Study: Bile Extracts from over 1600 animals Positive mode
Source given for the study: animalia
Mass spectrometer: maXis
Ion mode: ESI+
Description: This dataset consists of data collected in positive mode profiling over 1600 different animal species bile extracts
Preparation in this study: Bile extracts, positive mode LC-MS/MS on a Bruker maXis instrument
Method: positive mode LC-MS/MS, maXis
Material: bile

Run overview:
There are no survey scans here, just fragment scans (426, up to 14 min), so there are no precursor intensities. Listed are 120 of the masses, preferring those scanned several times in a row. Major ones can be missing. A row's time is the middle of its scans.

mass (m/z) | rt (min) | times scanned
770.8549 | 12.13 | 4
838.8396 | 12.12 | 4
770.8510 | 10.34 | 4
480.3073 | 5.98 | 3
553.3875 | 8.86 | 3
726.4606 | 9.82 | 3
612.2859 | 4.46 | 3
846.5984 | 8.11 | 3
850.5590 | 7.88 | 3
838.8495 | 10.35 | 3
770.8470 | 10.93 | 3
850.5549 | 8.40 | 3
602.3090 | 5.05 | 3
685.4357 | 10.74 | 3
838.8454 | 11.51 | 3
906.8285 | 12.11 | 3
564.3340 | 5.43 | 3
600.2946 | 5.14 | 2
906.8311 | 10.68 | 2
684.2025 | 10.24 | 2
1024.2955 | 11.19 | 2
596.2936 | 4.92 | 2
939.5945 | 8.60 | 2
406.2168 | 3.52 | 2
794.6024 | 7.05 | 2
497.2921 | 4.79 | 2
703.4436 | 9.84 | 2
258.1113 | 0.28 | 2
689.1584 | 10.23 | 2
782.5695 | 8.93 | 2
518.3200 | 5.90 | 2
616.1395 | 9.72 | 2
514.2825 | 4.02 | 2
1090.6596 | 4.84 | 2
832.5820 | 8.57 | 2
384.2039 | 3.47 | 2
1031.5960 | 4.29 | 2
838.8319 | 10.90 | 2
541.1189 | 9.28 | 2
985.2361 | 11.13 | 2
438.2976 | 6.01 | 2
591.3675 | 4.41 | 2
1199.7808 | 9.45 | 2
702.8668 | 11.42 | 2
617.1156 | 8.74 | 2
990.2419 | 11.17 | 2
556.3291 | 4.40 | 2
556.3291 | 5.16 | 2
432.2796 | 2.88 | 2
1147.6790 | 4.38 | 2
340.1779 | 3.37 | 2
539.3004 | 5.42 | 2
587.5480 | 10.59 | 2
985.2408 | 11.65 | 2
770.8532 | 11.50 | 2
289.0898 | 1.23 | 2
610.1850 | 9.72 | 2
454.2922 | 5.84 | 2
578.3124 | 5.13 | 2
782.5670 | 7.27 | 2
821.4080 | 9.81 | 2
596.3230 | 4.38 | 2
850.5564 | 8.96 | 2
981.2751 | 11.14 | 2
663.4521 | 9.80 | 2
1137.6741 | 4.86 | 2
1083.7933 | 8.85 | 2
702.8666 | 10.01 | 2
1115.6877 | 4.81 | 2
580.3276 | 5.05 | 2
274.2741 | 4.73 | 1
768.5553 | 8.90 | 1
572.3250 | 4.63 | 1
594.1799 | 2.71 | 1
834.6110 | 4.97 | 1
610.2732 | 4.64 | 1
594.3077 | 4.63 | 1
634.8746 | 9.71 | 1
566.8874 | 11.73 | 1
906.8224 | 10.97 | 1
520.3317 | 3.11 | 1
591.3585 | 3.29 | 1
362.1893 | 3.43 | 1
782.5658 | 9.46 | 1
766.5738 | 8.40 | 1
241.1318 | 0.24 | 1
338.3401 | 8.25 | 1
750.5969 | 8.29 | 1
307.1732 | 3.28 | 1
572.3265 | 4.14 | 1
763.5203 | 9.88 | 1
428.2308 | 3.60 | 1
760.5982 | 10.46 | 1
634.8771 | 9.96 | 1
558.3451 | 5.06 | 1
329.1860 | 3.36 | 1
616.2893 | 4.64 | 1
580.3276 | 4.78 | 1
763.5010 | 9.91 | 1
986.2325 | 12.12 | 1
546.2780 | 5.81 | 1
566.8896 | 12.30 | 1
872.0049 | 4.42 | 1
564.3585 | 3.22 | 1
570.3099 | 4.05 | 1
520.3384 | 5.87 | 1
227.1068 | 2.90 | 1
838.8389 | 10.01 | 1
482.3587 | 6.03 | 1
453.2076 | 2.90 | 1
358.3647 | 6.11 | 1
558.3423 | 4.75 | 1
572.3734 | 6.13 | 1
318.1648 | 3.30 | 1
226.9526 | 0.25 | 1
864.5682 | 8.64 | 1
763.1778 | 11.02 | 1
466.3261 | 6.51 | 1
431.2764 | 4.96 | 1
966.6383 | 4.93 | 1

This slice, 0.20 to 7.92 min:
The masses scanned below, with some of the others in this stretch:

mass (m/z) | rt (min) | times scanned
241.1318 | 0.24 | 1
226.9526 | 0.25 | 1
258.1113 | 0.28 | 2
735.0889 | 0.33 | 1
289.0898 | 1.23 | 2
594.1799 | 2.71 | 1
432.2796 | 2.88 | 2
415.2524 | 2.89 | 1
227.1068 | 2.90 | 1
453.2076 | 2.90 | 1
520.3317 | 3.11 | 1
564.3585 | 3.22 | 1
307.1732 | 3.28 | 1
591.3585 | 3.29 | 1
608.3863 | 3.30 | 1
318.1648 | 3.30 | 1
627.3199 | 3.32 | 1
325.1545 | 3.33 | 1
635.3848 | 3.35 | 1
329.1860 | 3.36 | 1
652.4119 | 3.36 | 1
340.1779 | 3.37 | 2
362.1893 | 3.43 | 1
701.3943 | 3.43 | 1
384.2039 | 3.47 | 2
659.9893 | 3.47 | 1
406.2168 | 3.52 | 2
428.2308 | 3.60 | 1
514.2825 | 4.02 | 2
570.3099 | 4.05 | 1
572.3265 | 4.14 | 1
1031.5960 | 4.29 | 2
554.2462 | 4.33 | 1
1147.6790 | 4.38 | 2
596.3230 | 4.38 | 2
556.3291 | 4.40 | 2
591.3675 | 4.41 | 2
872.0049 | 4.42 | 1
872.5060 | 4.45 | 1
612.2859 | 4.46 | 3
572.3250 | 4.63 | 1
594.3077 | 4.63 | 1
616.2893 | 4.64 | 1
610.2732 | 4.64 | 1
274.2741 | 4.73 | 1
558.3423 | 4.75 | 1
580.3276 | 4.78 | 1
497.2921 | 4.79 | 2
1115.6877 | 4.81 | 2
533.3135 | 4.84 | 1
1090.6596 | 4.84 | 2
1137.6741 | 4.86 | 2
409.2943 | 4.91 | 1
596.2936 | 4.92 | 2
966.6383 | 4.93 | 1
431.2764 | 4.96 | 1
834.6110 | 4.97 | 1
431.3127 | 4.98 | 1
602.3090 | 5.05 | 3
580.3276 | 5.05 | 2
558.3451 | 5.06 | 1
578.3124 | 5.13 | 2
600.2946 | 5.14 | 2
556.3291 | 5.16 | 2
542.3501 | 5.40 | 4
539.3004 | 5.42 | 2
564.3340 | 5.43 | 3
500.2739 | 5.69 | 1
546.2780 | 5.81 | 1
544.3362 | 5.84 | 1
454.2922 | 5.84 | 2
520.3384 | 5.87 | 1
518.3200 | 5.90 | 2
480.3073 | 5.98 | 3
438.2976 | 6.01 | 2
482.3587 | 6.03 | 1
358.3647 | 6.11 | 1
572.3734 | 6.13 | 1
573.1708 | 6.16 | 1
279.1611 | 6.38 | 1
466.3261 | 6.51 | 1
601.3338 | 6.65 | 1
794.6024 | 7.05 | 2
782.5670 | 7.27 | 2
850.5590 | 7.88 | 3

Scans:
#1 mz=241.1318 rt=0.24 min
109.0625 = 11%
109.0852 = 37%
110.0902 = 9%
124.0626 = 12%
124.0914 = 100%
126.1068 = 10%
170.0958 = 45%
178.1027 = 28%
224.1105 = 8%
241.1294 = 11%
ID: Best ion formula, uncertain: C10H17N4O3+. This scan alone may not settle the call. Much of the strong signal is not assigned to this ion.

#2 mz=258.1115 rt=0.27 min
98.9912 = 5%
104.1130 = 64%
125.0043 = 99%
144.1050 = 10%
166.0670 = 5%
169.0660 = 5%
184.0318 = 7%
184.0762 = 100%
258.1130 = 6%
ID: Best ion formula, uncertain: C8H21NO6P+. This scan alone may not settle the call. Much of the strong signal is not assigned to this ion.

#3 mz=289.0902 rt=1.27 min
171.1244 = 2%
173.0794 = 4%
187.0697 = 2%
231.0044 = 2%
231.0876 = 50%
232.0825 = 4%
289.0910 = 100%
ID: Best ion formula, uncertain: C10H18NaO8+. This scan alone may not settle the call. (p = 0.78).
Peak assignments:
289.0910 C10H18NaO8+ (precursor)
231.0876 C10H15O6+

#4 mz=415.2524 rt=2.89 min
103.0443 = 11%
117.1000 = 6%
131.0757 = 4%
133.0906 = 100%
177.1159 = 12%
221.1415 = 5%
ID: Best ion formula, uncertain: C18H39O10+. Much of the strong signal is not assigned to this ion.

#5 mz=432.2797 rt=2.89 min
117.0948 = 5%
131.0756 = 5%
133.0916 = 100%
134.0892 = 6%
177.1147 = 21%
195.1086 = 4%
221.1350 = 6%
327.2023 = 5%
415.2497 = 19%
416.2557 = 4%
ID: Ion formula C18H42NO10+; adduct and structure open. This scan alone may not settle the call. Much of the strong signal is not assigned to this ion.

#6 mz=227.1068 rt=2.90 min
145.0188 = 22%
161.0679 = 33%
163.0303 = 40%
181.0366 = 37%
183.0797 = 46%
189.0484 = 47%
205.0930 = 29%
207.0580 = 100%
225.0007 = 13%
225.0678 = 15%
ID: Best ion formula, uncertain: C15H15O2+. This scan alone may not settle the call. Much of the strong signal is not assigned to this ion.

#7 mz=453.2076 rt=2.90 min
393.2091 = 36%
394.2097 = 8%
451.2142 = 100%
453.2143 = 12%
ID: Best ion formula, uncertain: C18H38KO10+. Another ion of the same compound would help confirm this. Much of the strong signal is not assigned to this ion.

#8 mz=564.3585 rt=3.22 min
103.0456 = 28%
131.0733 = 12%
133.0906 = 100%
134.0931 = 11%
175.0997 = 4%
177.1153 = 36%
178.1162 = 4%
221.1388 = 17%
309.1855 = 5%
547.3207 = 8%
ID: Ion formula C24H54NO13+; adduct and structure open. Much of the strong signal is not assigned to this ion.

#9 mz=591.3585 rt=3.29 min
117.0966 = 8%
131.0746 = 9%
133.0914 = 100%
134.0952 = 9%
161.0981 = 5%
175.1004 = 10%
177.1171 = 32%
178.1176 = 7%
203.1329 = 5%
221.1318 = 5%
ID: Ion formula C26H55O14+; adduct and structure open. Much of the strong signal is not assigned to this ion.

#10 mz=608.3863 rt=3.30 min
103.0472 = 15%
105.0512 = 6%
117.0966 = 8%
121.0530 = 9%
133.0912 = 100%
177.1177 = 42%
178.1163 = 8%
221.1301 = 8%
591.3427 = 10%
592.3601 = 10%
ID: Best ion formula, uncertain: C26H58NO14+. Much of the strong signal is not assigned to this ion.

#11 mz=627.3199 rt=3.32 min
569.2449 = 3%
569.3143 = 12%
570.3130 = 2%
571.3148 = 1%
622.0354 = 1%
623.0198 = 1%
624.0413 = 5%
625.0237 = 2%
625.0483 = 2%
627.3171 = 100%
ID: Best ion formula, uncertain: C26H52NaO15+. Another ion of the same compound would help confirm this. (p = 0.78).
Peak assignments:
627.3171 C26H52NaO15+ (precursor)
569.2449 C22H42NaO15+ (loss of C4H10)

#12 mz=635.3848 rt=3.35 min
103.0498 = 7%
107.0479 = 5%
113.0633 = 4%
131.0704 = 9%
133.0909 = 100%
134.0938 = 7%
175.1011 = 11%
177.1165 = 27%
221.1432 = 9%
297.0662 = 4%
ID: Best ion formula, uncertain: C28H59O15+. Another ion of the same compound would help confirm this. Much of the strong signal is not assigned to this ion.

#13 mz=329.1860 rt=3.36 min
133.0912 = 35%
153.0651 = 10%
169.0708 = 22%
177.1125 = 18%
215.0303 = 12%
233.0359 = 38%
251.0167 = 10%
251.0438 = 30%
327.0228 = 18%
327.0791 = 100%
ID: Best ion formula, uncertain: C19H25N2O3+. This scan alone may not settle the call. Much of the strong signal is not assigned to this ion.

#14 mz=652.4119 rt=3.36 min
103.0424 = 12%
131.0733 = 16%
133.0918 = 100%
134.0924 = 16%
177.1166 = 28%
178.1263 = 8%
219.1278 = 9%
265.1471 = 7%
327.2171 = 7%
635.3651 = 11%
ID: Best ion formula, uncertain: C28H62NO15+. Much of the strong signal is not assigned to this ion.

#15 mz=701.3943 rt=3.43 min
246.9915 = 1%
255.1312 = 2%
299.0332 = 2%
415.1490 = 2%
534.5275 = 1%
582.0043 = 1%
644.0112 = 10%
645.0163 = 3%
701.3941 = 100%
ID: Best ion formula, uncertain: C30H62NaO16+. Another ion of the same compound would help confirm this.

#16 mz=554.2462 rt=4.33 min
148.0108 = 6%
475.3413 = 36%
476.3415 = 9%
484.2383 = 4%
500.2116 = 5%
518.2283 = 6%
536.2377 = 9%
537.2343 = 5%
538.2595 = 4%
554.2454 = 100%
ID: Best ion formula, uncertain: C29H36N3O8+. This scan alone may not settle the call.

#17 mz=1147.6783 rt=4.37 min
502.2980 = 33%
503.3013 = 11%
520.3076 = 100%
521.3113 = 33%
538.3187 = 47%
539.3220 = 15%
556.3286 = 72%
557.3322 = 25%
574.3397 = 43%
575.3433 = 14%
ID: Ion formula C58H103N2O16S2+; adduct and structure open. Much of the strong signal is not assigned to this ion.

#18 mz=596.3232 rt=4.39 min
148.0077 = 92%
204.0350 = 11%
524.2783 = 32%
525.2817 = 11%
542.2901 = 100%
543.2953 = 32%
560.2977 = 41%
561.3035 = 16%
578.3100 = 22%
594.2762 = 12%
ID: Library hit: CC(CCC(O)C(C)C(=O)NCCS(=O)(=O)O)C1CCC2C3C(O)CC4CC(O)CCC4(C)C3CC(O)C12C; C29H51NO8S; [M+Na]+.
Peak assignments:
578.3100 C29H49NNaO7S+ (loss of H2O)
148.0077 C4H6NO3S+

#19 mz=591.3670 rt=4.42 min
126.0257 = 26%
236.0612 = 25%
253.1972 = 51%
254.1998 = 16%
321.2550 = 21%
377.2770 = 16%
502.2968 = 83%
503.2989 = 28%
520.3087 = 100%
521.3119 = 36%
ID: Appears at about the same time as scan 18, and together they fit one molecule, C29H51NO8S, as [M+Na]+ there and [M+NH4]+ here. Tentatively CC(CCC(O)C(C)C(=O)NCCS(=O)(=O)O)C1CCC2C3C(O)CC4CC(O)CCC4(C)C3CC(O)C12C (C29H51NO8S, [M+NH4]+). (p = 0.58). Likely class: Steroids and steroid derivatives.
Chance of each structure for C29H51NO8S [M+NH4]+:
0.58 CC(CCC(O)C(C)C(=O)NCCS(=O)(=O)O)C1CCC2C3C(O)CC4CC(O)CCC4(C)C3CC(O)C12C
0.42 none of these
Peak assignments:
520.3087 C29H46NO5S+
502.2968 C29H44NO4S+
377.2770 C22H37N2O3+

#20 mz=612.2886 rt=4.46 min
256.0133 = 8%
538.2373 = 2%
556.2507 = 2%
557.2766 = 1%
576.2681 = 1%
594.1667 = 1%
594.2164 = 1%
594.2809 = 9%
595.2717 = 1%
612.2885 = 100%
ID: Candidate ion formulas, none certain: C30H47NO10P+, score 0.21. Precursor loses H2O to 594.2809, 2 H2O to 576.2681.

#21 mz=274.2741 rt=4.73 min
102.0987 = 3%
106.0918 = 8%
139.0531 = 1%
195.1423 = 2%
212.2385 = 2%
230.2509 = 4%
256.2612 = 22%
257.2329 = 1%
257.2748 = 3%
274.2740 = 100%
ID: Best ion formula, uncertain: C16H36NO2+. (p = 0.67).
Peak assignments:
274.2740 C16H36NO2+ (precursor)
256.2612 C16H34NO+ (loss of H2O)
212.2385 C14H30N+ (loss of C2H6O2)

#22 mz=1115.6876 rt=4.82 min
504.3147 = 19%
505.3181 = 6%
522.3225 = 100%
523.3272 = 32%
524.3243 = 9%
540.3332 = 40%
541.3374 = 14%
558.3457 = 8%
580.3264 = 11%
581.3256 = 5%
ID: Ion formula C58H103N2O14S2+; adduct and structure open. Much of the strong signal is not assigned to this ion.

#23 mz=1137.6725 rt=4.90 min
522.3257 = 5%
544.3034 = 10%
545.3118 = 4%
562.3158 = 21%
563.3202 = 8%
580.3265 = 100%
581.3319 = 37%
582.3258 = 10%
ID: Best ion formula, uncertain: C58H102N2NaO14S2+. Much of the strong signal is not assigned to this ion.

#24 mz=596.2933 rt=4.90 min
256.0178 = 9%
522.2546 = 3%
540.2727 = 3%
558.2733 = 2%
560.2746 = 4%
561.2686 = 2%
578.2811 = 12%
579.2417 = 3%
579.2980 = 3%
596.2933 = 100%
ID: Precursor loses H2O to 578.2811, 2 H2O to 560.2746.

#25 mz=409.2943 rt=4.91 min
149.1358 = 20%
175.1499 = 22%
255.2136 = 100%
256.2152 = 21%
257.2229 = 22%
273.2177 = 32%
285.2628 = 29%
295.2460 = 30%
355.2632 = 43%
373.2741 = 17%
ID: Ion formula C24H41O5+; adduct and structure open. Much of the strong signal is not assigned to this ion.

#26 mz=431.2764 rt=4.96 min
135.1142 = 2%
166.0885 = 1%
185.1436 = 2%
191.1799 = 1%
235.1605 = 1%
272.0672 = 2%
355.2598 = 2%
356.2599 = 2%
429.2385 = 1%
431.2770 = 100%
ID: Ion formula C24H40NaO5+; adduct and structure open. This scan alone may not settle the call.

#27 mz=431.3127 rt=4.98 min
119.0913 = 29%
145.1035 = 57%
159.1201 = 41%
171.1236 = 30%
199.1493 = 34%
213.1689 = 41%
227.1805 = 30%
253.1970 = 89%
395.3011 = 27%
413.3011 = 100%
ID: Ion formula C27H43O4+; adduct and structure open. Much of the strong signal is not assigned to this ion.

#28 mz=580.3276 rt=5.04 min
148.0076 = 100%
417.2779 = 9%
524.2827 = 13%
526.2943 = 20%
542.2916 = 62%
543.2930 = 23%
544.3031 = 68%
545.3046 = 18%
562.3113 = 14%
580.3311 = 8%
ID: [M+Na]+ of C29H51NO7S; a weak lead is CC(CCCC(C)C1CCC2C3C(O)CC4CC(O)CCC4(C)C3CC(O)C12C)C(=O)NCCS(=O)(=O)O or something close to it. (p = 0.51). Likely class: Steroids and steroid derivatives.
Chance of each structure for C29H51NO7S [M+Na]+:
0.10 CC(CCCC(C)C1CCC2C3C(O)CC4CC(O)CCC4(C)C3CC(O)C12C)C(=O)NCCS(=O)(=O)O
0.05 CC(CCCC(C)C1CCC2C3C(O)CC4CC(O)CC(O)C4(C)C3CCC12C)C(=O)NCCS(=O)(=O)O
0.85 none of these
Peak assignments:
580.3311 C29H51NNaO7S+ (precursor)
562.3113 C29H49NNaO6S+ (loss of H2O)
148.0076 C4H6NO3S+

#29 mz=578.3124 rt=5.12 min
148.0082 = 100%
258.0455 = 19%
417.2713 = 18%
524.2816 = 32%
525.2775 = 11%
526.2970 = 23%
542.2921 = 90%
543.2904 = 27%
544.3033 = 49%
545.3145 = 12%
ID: C29H49NNaO7S+; most likely C29H49NO7S as [M+Na]+. No structure assigned.

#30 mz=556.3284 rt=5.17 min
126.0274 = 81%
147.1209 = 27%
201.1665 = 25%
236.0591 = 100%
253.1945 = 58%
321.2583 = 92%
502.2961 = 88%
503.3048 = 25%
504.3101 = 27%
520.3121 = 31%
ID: Appears at about the same time as scan 29, and the two masses fit one molecule, C29H49NO7S, as [M+Na]+ there and [M+H]+ here. So this ion is probably C29H50NO7S+.
Peak assignments:
520.3121 C29H46NO5S+ (loss of 2 H2O)
503.3048 C26H47O7S+ (loss of C3H3N)
502.2961 C29H44NO4S+ (loss of 3 H2O)
321.2583 C21H37S+
253.1945 C19H25+
236.0591 C8H14NO5S+
201.1665 C12H25S+
147.1209 C8H19S+

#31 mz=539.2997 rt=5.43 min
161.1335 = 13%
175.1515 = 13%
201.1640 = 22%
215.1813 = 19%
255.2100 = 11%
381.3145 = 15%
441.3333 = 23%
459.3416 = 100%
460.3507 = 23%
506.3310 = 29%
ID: Best ion formula, uncertain: C27H48NaO7S+. (p = 0.89). Likely class: Steroids and steroid derivatives.
Peak assignments:
459.3416 C27H48NaO4+ (loss of SO3)
441.3333 C27H46NaO3+ (loss of H2O4S)
201.1640 C15H21+
175.1515 C10H23S+
161.1335 C12H17+

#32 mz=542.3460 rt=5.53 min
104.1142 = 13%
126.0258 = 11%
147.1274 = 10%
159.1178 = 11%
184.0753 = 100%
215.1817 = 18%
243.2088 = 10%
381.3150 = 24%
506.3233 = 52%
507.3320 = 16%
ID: Precursor loses 2 H2O to 506.3233.

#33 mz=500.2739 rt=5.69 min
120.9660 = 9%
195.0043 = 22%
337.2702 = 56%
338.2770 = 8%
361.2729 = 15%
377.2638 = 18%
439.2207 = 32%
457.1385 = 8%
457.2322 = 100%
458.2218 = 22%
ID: Tentatively the lipid LPE 18:2 (C23H44NO7P, [M+Na]+). (p = 0.59).
Peak assignments:
458.2218 C20H38NNaO7P+ (loss of C3H6)
457.2322 C21H39NaO7P+ (loss of C2H5N)
439.2207 C21H37NaO6P+ (loss of C2H7NO)
377.2638 C21H38NaO4+
361.2729 C21H38NaO3+

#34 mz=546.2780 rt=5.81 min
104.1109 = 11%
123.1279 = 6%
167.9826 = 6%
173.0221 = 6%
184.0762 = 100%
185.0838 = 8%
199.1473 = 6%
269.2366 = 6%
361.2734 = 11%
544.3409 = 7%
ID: C26H45NO9P+; most likely C26H44NO9P as [M+H]+. No structure assigned. (p = 0.88). Likely class: Glycerophospholipids. This scan alone may not settle the call.
Peak assignments:
361.2734 C23H37O3+
199.1473 C15H19+
184.0762 C12H10NO+

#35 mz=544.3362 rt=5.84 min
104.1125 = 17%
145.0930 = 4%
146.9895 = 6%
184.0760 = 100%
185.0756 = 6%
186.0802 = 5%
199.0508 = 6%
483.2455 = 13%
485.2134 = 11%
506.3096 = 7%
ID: Best ion formula, uncertain: C28H51NO7P+. (p = 0.79). Likely class: Glycerophospholipids.
Peak assignments:
199.0508 C9H12O3P+
184.0760 C12H10NO+

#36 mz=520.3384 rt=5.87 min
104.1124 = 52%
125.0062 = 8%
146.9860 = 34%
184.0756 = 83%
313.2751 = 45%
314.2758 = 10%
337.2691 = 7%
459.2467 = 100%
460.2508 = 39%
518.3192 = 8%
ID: Ion formula C26H51NO7P+; adduct and structure open. Much of the strong signal is not assigned to this ion.

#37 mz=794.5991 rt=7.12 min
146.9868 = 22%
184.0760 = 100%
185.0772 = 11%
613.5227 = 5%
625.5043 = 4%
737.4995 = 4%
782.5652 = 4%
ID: Tentatively the lipid PC O-38:5 (C46H84NO7P, [M+H]+). (p = 0.59).
Peak assignments:
613.5227 C40H69O4+
184.0760 C12H10NO+

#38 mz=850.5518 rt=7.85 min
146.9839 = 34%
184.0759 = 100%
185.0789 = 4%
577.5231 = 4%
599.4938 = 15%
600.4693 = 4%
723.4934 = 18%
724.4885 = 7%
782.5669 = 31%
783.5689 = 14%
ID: Best ion formula, uncertain: C47H81NO10P+. (p = 0.53).
Peak assignments:
724.4885 C40H71NO8P+
723.4934 C41H72O8P+
600.4693 C34H67NO5P+
577.5231 C37H69O4+
184.0759 C12H10NO+
146.9839 C4H4O4P+

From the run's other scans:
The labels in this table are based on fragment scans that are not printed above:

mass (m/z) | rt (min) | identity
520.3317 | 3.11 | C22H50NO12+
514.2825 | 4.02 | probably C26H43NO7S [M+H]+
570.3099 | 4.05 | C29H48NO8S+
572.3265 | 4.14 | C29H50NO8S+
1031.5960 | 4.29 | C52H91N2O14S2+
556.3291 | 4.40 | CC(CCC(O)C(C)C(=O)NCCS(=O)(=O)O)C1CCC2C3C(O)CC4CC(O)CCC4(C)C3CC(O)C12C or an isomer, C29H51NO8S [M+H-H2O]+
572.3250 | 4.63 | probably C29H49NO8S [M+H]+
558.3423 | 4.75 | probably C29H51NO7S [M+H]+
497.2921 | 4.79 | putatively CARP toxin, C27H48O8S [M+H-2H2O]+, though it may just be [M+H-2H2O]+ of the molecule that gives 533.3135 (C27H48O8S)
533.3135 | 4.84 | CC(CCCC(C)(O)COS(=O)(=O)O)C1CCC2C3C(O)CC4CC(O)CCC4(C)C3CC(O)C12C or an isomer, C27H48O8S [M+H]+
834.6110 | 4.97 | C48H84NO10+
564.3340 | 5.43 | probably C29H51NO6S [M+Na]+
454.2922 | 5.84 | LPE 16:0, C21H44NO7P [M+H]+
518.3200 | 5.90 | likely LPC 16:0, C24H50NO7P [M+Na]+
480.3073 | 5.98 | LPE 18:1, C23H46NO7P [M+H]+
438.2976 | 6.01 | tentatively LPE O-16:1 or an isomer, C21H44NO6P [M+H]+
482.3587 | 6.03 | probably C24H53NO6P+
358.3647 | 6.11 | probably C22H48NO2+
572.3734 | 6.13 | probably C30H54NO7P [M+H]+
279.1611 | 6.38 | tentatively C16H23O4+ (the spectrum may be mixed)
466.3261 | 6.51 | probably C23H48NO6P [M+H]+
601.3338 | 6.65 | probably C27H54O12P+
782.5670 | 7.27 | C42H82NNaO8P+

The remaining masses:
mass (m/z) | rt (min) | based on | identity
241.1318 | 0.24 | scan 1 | tentatively C10H17N4O3+ (the spectrum may be mixed)
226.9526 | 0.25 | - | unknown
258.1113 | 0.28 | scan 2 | tentatively C8H21NO6P+ (the spectrum may be mixed)
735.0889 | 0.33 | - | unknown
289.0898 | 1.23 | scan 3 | tentatively C10H18NaO8+
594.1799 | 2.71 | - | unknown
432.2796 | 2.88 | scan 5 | probably C18H42NO10+ (the spectrum may be mixed)
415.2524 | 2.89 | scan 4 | tentatively C18H39O10+ (the spectrum may be mixed)
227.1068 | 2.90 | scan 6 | tentatively C15H15O2+ (the spectrum may be mixed)
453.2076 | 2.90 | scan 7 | tentatively C18H38KO10+ (the spectrum may be mixed)
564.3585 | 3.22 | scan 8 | probably C24H54NO13+ (the spectrum may be mixed)
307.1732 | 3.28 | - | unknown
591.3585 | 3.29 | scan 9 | probably C26H55O14+ (the spectrum may be mixed)
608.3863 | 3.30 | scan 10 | tentatively C26H58NO14+ (the spectrum may be mixed)
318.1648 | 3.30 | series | likely an ethoxylated polymer, one of a series 44.026 Da apart in neutral mass
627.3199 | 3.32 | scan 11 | tentatively C26H52NaO15+
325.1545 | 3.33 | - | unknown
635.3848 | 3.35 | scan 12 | tentatively C28H59O15+ (the spectrum may be mixed)
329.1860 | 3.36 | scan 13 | tentatively C19H25N2O3+ (the spectrum may be mixed)
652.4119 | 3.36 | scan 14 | tentatively C28H62NO15+ (the spectrum may be mixed)
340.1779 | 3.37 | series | likely an ethoxylated polymer, one of a series 44.026 Da apart in neutral mass
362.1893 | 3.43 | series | likely an ethoxylated polymer, one of a series 44.026 Da apart in neutral mass
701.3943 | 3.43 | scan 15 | tentatively C30H62NaO16+
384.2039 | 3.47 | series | likely an ethoxylated polymer, one of a series 44.026 Da apart in neutral mass
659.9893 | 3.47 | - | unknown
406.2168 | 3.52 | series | likely an ethoxylated polymer, one of a series 44.026 Da apart in neutral mass
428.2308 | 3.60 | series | likely an ethoxylated polymer, one of a series 44.026 Da apart in neutral mass
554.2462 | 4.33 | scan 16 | tentatively C29H36N3O8+
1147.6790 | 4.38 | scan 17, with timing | probably [2M+H]+ of the molecule that gives 596.3230 (C29H51NO8S)
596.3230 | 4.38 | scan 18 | putatively CC(CCC(O)C(C)C(=O)NCCS(=O)(=O)O)C1CCC2C3C(O)CC4CC(O)CCC4(C)C3CC(O)C12C, C29H51NO8S [M+Na]+
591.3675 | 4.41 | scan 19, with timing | probably [M+NH4]+ of the molecule that gives 596.3230 (C29H51NO8S)
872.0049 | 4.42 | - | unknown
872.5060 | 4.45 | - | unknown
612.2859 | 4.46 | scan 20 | unknown
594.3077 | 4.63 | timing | probably [M+Na]+ of the molecule that gives 572.3250 (C29H49NO8S)
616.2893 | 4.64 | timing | probably [M+2Na-H]+ of the molecule that gives 572.3250 (C29H49NO8S)
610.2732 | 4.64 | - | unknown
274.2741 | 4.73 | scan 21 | tentatively C16H36NO2+
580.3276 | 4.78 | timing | probably [M+Na]+ of the molecule that gives 558.3423 (C29H51NO7S)
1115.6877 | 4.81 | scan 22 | probably C58H103N2O14S2+ (the spectrum may be mixed)
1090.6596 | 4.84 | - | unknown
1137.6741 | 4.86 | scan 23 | tentatively C58H102N2NaO14S2+ (the spectrum may be mixed)
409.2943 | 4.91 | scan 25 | probably C24H41O5+ (the spectrum may be mixed)
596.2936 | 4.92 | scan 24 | unknown
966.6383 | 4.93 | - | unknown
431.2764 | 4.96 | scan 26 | probably C24H40NaO5+
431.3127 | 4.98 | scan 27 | probably C27H43O4+ (the spectrum may be mixed)
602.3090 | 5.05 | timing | probably [M+2Na-H]+ of the molecule that gives 580.3276 (C29H51NO7S)
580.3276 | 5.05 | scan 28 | tentatively CC(CCCC(C)C1CCC2C3C(O)CC4CC(O)CCC4(C)C3CC(O)C12C)C(=O)NCCS(=O)(=O)O or an isomer, C29H51NO7S [M+Na]+
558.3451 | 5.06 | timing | probably [M+H]+ of the molecule that gives 580.3276 (C29H51NO7S)
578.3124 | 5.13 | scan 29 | probably C29H49NO7S [M+Na]+
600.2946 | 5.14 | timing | probably [M+2Na-H]+ of the molecule that gives 578.3124 (C29H49NO7S)
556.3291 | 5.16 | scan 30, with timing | probably [M+H]+ of the molecule that gives 578.3124 (C29H49NO7S)
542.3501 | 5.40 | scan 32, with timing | probably [M+H]+ of the molecule that gives 564.3340 (C29H51NO6S)
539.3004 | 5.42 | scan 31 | tentatively C27H48NaO7S+
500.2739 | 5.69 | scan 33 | tentatively LPE 18:2, C23H44NO7P [M+Na]+
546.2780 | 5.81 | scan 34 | probably C26H44NO9P [M+H]+
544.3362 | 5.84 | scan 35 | tentatively C28H51NO7P+
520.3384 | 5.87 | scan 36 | probably C26H51NO7P+ (the spectrum may be mixed)
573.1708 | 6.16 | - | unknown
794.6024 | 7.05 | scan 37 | tentatively PC O-38:5, C46H84NO7P [M+H]+
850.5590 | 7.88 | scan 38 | tentatively C47H81NO10P+

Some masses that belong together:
- At 4.38 min, 3 masses probably come from one molecule, putatively CC(CCC(O)C(C)C(=O)NCCS(=O)(=O)O)C1CCC2C3C(O)CC4CC(O)CCC4(C)C3CC(O)C12C (C29H51NO8S): 596.3230 [M+Na]+, 591.3675 [M+NH4]+ and 1147.6790 [2M+H]+.
- At 4.63 min, 3 masses probably come from one molecule, C29H49NO8S: 572.3250 [M+H]+, 594.3077 [M+Na]+ and 616.2893 [M+2Na-H]+.
- At 4.75 min, 2 masses probably come from one molecule, C29H51NO7S: 558.3423 [M+H]+ and 580.3276 [M+Na]+.
- At 5.05 min, 3 masses probably come from one molecule, tentatively CC(CCCC(C)C1CCC2C3C(O)CC4CC(O)CCC4(C)C3CC(O)C12C)C(=O)NCCS(=O)(=O)O or an isomer (C29H51NO7S): 580.3276 [M+Na]+, 558.3451 [M+H]+ and 602.3090 [M+2Na-H]+.
- At 5.13 min, 3 masses probably come from one molecule, C29H49NO7S: 578.3124 [M+Na]+, 556.3291 [M+H]+ and 600.2946 [M+2Na-H]+.
- At 5.43 min, 2 masses probably come from one molecule, C29H51NO6S: 564.3340 [M+Na]+ and 542.3501 [M+H]+.